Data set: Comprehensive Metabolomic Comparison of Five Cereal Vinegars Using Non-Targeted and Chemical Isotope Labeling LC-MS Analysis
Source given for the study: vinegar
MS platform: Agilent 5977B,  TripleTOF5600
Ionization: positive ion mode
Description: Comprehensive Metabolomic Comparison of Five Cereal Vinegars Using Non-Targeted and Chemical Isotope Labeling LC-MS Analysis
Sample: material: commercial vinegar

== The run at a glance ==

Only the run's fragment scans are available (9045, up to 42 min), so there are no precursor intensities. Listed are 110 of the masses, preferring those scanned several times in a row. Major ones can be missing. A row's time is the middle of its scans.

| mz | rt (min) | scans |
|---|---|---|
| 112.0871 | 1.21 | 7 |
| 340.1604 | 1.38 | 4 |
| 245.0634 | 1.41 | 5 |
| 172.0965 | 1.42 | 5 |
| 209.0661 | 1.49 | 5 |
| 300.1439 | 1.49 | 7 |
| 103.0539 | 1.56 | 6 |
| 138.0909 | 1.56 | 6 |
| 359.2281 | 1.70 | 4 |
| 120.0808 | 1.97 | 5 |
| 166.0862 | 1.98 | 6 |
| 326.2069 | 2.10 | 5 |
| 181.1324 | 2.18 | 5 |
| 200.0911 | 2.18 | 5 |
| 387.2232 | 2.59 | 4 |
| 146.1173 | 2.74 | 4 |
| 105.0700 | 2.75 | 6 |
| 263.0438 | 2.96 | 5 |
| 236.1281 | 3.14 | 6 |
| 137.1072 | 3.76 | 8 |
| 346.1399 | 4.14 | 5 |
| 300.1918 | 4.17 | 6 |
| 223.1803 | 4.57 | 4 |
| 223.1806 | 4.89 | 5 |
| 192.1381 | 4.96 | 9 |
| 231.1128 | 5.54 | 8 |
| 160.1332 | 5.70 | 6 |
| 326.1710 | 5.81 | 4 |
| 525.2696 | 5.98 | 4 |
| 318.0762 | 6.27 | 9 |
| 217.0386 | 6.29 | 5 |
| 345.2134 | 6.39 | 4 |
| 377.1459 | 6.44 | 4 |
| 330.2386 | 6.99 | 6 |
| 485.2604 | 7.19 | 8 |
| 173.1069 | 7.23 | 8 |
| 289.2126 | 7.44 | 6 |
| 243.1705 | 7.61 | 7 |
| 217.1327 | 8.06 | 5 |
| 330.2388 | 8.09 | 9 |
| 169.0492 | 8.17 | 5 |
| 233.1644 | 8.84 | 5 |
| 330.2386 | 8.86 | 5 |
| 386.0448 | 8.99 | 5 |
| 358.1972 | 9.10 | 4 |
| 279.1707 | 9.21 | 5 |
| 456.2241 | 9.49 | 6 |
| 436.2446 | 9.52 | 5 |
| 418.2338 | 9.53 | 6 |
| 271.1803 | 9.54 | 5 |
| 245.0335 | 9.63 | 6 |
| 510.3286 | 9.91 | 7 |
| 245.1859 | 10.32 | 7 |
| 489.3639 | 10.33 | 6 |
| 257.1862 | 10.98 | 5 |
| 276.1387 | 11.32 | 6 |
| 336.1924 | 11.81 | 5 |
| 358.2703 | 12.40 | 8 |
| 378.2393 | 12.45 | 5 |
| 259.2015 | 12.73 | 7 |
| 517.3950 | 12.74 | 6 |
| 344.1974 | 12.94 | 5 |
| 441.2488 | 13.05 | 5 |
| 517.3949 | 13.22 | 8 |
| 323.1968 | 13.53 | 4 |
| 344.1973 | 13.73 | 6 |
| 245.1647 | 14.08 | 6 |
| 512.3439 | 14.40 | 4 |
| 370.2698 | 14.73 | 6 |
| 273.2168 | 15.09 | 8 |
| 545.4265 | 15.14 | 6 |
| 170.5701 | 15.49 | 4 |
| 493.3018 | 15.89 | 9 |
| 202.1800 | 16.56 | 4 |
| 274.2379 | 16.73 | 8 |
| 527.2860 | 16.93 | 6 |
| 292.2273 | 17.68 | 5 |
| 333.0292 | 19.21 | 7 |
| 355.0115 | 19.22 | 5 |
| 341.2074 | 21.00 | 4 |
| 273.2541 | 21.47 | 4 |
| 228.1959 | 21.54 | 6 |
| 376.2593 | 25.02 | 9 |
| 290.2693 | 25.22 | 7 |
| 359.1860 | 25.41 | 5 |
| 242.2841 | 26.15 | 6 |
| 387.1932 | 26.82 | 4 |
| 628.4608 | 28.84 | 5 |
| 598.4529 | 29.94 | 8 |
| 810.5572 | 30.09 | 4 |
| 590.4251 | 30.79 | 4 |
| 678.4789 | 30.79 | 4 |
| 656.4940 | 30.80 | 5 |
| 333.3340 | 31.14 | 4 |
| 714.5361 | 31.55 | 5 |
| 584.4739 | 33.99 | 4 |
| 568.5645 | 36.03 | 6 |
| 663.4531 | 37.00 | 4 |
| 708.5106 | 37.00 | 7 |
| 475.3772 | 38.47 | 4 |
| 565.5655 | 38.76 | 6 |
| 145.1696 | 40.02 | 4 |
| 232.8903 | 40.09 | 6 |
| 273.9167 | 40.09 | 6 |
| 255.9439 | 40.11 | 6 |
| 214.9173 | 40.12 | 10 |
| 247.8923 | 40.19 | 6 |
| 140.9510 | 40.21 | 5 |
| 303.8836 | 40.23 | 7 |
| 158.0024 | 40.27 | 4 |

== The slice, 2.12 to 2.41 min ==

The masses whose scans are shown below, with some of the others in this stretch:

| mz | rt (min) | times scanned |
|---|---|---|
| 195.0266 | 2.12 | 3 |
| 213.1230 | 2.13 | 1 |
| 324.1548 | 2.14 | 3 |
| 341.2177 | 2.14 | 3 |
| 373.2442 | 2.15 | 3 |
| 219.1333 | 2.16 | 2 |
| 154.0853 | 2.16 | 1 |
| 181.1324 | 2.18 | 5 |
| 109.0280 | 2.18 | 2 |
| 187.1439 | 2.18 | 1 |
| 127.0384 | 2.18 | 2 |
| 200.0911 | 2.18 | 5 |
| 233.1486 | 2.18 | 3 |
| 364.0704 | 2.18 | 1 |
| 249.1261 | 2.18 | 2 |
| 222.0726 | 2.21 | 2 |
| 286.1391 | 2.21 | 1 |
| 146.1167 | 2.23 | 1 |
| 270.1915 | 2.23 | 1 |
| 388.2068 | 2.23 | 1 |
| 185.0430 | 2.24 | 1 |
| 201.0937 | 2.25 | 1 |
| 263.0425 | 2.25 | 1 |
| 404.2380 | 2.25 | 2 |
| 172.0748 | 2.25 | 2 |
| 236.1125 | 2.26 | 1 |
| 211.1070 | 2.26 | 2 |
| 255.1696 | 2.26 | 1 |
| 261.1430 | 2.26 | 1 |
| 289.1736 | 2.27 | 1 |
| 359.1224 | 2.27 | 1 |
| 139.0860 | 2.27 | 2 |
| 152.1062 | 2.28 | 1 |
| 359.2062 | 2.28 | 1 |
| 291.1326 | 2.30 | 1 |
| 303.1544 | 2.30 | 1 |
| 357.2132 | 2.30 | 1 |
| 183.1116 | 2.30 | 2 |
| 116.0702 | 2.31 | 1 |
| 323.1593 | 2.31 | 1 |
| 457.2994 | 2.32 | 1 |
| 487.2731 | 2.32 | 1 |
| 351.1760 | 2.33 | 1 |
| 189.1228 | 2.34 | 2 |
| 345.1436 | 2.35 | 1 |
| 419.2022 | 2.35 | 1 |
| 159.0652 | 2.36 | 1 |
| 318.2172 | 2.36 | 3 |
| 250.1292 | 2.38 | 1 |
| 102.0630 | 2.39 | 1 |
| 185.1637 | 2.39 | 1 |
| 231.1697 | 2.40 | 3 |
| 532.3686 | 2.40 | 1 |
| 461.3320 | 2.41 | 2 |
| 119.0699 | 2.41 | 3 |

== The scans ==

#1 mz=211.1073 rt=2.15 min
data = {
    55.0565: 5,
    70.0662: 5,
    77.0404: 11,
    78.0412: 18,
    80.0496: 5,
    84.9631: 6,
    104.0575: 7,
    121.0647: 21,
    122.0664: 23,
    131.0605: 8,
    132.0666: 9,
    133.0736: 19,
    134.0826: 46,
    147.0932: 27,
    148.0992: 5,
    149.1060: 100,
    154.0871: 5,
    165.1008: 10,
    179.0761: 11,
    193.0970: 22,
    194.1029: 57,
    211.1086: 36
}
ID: Composition C10H15N2O3+; not identified further. This scan alone may not settle the call.

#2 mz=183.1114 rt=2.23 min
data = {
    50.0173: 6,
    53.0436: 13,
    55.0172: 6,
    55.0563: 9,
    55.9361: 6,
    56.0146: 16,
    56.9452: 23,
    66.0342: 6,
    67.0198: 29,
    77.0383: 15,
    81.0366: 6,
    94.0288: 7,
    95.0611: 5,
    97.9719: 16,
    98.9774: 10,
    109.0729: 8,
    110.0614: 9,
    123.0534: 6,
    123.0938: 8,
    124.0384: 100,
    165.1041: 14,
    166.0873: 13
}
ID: Tentative composition C9H15N2O2+. This scan alone may not settle the call. Confidence 0.59.
Assigned peaks: 55.0172 C3H3O+ | 66.0342 C4H4N+ | 77.0383 C6H5+ | 94.0288 C5H4NO+ | 95.0611 C5H7N2+ | 110.0614 C6H8NO+ | 124.0384 C6H6NO2+ | 166.0873 C9H12NO2+

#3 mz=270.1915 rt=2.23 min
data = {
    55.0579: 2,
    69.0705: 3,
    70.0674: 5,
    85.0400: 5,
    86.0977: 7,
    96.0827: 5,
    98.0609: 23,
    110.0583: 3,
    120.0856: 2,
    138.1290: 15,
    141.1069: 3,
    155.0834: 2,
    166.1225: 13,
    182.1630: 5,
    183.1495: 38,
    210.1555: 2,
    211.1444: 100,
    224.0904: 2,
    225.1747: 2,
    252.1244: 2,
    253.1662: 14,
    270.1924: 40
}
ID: Likely formula C12H23N5O2 ([M+H]+, ion C12H24N5O2+). Confidence 0.98. Class: Carboxylic acids and derivatives.
Assigned peaks: 85.0400 C3H5N2O+ | 86.0977 C5H12N+ | 98.0609 C5H8NO+ | 138.1290 C9H16N+ | 166.1225 C10H16NO+ | 183.1495 C10H19N2O+ | 211.1444 C11H19N2O2+ | 253.1662 C12H21N4O2+ | 270.1924 precursor
Structure candidates for C12H23N5O2 [M+H]+, most likely first: cyclo(L-Leu-Arg), CC(C)CC1NC(=O)C(CCCNC(=N)N)NC1=O, p=44% | CCC(C)C1NC(=O)C(CCCNC(=N)N)NC1=O (in silico), p=7% | other, p=49%

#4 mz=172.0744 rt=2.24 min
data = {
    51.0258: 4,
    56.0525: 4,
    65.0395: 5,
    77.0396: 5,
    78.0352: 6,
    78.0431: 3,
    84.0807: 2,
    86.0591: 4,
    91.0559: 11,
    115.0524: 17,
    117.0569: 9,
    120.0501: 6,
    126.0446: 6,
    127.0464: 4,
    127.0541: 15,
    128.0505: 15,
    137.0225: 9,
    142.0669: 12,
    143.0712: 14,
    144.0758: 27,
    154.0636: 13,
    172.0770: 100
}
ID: Tentative composition C11H10NO+. This scan alone may not settle the call.

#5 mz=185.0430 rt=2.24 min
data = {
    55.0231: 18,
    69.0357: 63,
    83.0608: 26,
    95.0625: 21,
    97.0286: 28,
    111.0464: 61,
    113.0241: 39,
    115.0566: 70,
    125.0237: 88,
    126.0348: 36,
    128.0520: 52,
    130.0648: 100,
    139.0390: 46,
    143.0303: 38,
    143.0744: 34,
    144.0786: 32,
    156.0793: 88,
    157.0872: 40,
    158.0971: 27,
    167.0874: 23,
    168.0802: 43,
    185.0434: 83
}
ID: Losses from the precursor: CH2O2 to 139.0390. Small ions: 130.0648 C9H8N+, 113.0241 C5H5O3+. Commonly read as 130.0648 (indole methylene), though other structures fit.

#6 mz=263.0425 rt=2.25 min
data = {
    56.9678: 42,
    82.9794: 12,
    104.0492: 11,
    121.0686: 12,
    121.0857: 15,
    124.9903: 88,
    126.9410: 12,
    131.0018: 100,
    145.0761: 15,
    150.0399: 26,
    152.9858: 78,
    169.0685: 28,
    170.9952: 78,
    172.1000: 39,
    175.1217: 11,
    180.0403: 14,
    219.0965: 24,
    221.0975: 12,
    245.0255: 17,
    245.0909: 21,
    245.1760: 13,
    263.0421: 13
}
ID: Losses from the precursor: C5H8O4 to 131.0018, C6H12O6 to 82.9794. Small ions: 121.0857 C5H13O3+, 104.0492 C7H6N+.

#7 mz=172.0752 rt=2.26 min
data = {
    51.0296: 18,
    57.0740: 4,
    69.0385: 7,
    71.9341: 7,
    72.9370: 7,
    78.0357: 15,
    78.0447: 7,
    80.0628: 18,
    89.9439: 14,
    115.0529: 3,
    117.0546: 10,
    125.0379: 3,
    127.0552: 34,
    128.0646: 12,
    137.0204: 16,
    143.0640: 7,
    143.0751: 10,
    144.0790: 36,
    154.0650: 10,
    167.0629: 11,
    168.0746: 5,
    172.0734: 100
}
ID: Losses from the precursor: H2O to 154.0650, CH3NO to 127.0552. Small ions: 127.0552 C10H7+.

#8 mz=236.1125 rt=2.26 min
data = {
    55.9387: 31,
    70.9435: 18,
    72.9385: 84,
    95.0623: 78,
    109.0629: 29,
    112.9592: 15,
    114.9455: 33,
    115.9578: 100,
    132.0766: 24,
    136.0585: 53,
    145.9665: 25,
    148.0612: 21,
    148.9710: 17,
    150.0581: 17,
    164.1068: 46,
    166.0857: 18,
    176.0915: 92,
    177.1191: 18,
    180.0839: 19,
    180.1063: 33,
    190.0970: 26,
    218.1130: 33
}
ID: Losses from the precursor: C2H4O2 to 176.0915.

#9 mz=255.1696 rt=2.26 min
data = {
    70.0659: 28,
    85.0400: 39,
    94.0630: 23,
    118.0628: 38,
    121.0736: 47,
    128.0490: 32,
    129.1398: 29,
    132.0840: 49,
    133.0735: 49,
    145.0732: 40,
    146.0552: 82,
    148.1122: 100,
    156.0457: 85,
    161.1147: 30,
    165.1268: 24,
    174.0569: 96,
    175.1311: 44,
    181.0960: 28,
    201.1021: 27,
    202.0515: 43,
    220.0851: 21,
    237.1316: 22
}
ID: Small ions: 148.1122 C10H14N+, 129.1398 C7H17N2+, 85.0400 C3H5N2O+, 70.0659 C4H8N+. Commonly read as 70.0659 (proline immonium), though other structures fit.

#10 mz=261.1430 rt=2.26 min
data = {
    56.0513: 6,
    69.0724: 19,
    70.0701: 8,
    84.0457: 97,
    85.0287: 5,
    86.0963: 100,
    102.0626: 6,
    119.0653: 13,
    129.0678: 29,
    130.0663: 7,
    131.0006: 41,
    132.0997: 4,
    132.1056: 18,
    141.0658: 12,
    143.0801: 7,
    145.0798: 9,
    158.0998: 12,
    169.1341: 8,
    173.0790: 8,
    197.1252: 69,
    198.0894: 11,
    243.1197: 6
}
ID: Tentative composition C11H21N2O5+. The call may need more than this one scan. Confidence 0.58.
Assigned peaks: 84.0457 C4H6NO+ | 85.0287 C4H5O2+ | 86.0963 C5H12N+ | 130.0663 C9H8N+ | 141.0658 C6H9N2O2+ | 169.1341 C9H17N2O+ | 198.0894 C10H14O4+•

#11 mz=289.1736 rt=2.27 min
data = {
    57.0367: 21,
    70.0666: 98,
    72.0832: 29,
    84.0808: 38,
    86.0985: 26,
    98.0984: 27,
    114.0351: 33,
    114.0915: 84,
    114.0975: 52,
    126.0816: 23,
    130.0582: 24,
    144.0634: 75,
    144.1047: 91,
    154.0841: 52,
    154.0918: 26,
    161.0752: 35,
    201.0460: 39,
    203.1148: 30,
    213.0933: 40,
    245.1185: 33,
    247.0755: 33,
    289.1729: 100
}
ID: Small ions: 84.0808 C5H10N+. Commonly read as 84.0808 (lysine or pipecolate immonium), though other structures fit.

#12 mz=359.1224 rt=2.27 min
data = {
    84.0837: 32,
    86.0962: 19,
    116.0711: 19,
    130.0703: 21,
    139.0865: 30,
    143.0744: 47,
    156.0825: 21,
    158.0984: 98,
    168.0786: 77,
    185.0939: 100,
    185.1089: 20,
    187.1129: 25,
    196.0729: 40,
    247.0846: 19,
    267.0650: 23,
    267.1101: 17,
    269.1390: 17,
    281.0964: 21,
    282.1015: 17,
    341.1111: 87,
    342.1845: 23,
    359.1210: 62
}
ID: Losses from the precursor: H2O to 341.1111. Small ions: 116.0711 C5H10NO2+, 86.0962 C5H12N+. Commonly read as 86.0962 (leucine or isoleucine immonium), though other structures fit.

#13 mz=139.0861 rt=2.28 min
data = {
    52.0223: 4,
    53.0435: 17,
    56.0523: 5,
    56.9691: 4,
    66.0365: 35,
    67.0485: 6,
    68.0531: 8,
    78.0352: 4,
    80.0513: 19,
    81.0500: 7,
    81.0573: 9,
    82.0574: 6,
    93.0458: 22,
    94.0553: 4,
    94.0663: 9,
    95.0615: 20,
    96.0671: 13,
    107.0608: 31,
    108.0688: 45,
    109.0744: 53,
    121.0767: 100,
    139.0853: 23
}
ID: Likely formula C7H10N2O ([M+H]+, ion C7H11N2O+). Confidence 0.95.
Assigned peaks: 93.0458 C5H5N2+ | 94.0663 C6H8N+ | 95.0615 C5H7N2+ | 107.0608 C6H7N2+ | 108.0688 C6H8N2+• | 121.0767 C7H9N2+ | 139.0853 precursor
Structure candidates for C7H10N2O [M+H]+, most likely first: 2-(3-methylpyrazin-2-yl)ethanol, Cc1nccnc1CCO, p=14% | other, p=86%

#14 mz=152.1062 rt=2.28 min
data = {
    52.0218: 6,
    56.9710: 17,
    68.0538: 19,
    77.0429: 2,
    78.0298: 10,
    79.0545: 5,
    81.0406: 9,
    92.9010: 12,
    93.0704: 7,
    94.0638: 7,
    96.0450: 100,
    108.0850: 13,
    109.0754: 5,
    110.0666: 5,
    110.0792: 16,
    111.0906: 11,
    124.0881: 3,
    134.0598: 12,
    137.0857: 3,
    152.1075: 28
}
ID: Likely formula C9H13NO ([M+H]+, ion C9H14NO+).

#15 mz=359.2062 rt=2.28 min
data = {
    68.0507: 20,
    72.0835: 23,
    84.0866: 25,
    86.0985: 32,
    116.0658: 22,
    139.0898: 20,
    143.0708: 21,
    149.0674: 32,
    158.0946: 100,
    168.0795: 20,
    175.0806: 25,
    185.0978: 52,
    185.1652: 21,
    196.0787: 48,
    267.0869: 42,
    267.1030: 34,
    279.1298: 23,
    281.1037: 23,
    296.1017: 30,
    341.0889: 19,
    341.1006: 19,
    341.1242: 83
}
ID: Small ions: 68.0507 C4H6N+.

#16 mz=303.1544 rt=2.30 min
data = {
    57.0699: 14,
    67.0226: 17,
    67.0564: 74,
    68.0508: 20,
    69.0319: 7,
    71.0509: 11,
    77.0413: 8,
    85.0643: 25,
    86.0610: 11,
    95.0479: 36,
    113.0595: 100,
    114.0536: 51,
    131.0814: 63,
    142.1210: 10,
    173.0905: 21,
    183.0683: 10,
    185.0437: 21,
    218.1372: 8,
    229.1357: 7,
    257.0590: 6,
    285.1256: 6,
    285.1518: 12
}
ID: Small ions: 131.0814 C5H11N2O2+, 86.0610 C4H8NO+, 57.0699 C4H9+.

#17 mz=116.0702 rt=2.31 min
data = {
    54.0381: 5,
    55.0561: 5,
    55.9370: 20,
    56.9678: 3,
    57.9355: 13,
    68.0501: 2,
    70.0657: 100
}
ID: Composition C5H10NO2+; not identified further. Confidence 1.00. Class: Carboxylic acids and derivatives. Possibly formed in the source.
Assigned peaks: 70.0657 C4H8N+

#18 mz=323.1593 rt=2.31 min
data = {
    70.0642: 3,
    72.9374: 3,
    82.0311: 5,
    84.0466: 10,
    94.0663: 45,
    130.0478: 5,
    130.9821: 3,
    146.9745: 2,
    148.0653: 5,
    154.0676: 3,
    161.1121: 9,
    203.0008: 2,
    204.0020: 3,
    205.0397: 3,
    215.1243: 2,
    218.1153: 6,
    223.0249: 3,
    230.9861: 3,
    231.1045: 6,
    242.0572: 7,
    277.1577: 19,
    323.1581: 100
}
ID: Tentative composition C16H23N2O5+.

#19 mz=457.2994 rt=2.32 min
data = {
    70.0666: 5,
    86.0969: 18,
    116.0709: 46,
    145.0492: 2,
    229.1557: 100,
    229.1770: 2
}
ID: Composition C22H41N4O6+; not identified further. Confidence 0.98. Class: Carboxylic acids and derivatives.
Assigned peaks: 86.0969 C5H12N+ | 116.0709 C5H10NO2+ | 229.1557 C11H21N2O3+

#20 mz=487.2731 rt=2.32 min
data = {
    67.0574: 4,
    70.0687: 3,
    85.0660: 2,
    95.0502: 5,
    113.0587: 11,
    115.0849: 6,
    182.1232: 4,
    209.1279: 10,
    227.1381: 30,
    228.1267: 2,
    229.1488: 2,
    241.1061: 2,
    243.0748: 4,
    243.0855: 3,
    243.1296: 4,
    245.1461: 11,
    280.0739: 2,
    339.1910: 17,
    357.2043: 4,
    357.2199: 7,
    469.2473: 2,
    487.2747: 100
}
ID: Small ions: 95.0502 C6H7O+, 85.0660 C5H9O+.

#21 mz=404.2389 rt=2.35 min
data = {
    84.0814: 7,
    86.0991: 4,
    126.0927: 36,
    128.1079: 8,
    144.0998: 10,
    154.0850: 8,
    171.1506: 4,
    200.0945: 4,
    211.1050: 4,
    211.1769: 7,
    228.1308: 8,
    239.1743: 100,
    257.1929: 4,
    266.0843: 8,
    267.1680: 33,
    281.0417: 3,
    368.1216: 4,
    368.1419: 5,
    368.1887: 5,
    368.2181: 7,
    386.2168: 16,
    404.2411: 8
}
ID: Small ions: 128.1079 C7H14NO+, 126.0927 C7H12NO+, 84.0814 C5H10N+.

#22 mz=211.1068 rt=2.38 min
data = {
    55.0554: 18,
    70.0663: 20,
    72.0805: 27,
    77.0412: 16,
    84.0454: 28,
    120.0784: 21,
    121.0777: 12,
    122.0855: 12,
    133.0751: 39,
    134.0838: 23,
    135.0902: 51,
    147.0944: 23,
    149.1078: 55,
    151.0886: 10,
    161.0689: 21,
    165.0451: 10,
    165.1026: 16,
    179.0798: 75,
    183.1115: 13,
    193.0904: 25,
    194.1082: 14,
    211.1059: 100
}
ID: Losses from the precursor: CO to 183.1115, CH2O2 to 165.1026. Small ions: 84.0454 C4H6NO+, 72.0805 C4H10N+, 70.0663 C4H8N+, 55.0554 C4H7+. Commonly read as 84.0454 (glutamate or glutamine fragment), 70.0663 (proline immonium), though other structures fit.

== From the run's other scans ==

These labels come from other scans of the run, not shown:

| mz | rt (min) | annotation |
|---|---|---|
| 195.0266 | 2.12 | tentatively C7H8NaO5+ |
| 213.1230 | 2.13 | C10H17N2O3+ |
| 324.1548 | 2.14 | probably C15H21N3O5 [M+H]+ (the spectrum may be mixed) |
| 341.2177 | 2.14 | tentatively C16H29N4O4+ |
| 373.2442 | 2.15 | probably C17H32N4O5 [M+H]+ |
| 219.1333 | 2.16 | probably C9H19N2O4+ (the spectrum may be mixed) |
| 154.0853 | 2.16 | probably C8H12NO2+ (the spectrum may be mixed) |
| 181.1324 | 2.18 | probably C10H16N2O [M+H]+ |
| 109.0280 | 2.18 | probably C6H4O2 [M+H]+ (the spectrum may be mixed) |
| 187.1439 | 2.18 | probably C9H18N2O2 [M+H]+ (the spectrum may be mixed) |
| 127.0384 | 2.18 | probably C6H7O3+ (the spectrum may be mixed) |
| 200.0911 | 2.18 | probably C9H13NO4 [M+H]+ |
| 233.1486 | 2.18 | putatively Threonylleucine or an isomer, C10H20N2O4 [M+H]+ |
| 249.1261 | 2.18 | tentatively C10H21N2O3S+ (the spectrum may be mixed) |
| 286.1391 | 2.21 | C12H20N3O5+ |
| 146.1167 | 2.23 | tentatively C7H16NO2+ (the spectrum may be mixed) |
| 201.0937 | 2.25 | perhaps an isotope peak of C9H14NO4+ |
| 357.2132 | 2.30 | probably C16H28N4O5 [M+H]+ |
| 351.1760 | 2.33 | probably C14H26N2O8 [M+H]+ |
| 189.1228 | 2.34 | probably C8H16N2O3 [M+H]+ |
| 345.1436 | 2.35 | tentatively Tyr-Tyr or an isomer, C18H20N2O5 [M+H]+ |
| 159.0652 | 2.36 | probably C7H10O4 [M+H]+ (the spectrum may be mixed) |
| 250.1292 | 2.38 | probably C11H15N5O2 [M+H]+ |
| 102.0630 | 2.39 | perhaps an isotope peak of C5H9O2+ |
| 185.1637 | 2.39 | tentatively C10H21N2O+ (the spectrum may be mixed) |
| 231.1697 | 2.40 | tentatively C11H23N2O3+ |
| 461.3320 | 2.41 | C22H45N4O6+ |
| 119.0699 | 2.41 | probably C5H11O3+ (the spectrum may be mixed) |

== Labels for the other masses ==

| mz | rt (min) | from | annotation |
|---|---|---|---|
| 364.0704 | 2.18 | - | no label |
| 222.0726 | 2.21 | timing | probably [M+Na]+ of the molecule that gives 200.0911 (C9H13NO4) |
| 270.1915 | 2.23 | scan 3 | probably C12H23N5O2 [M+H]+ |
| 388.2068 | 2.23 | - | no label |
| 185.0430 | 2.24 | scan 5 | no label |
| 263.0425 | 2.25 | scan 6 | no label |
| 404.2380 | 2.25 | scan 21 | no label |
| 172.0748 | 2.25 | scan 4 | tentatively C11H10NO+ |
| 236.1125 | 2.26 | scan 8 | no label |
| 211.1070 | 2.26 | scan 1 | probably C10H15N2O3+ |
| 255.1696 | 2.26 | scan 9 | no label |
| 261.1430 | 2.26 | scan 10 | tentatively C11H21N2O5+ |
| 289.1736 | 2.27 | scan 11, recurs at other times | no label (perhaps background, or a peak's tail) |
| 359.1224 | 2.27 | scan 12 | no label |
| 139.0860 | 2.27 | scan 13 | probably C7H10N2O [M+H]+ |
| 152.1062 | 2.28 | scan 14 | probably C9H13NO [M+H]+ |
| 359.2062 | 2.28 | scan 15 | no label |
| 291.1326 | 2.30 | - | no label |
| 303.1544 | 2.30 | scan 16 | no label |
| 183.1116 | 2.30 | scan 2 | tentatively C9H15N2O2+ |
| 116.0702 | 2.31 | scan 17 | C5H10NO2+ |
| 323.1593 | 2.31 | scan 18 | tentatively C16H23N2O5+ |
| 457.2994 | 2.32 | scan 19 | C22H41N4O6+ |
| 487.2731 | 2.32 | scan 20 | no label |
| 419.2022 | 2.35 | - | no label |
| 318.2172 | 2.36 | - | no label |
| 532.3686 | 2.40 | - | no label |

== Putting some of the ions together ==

- At 2.18 min, 2 masses probably come from one molecule, C9H13NO4: 200.0911 [M+H]+ and 222.0726 [M+Na]+.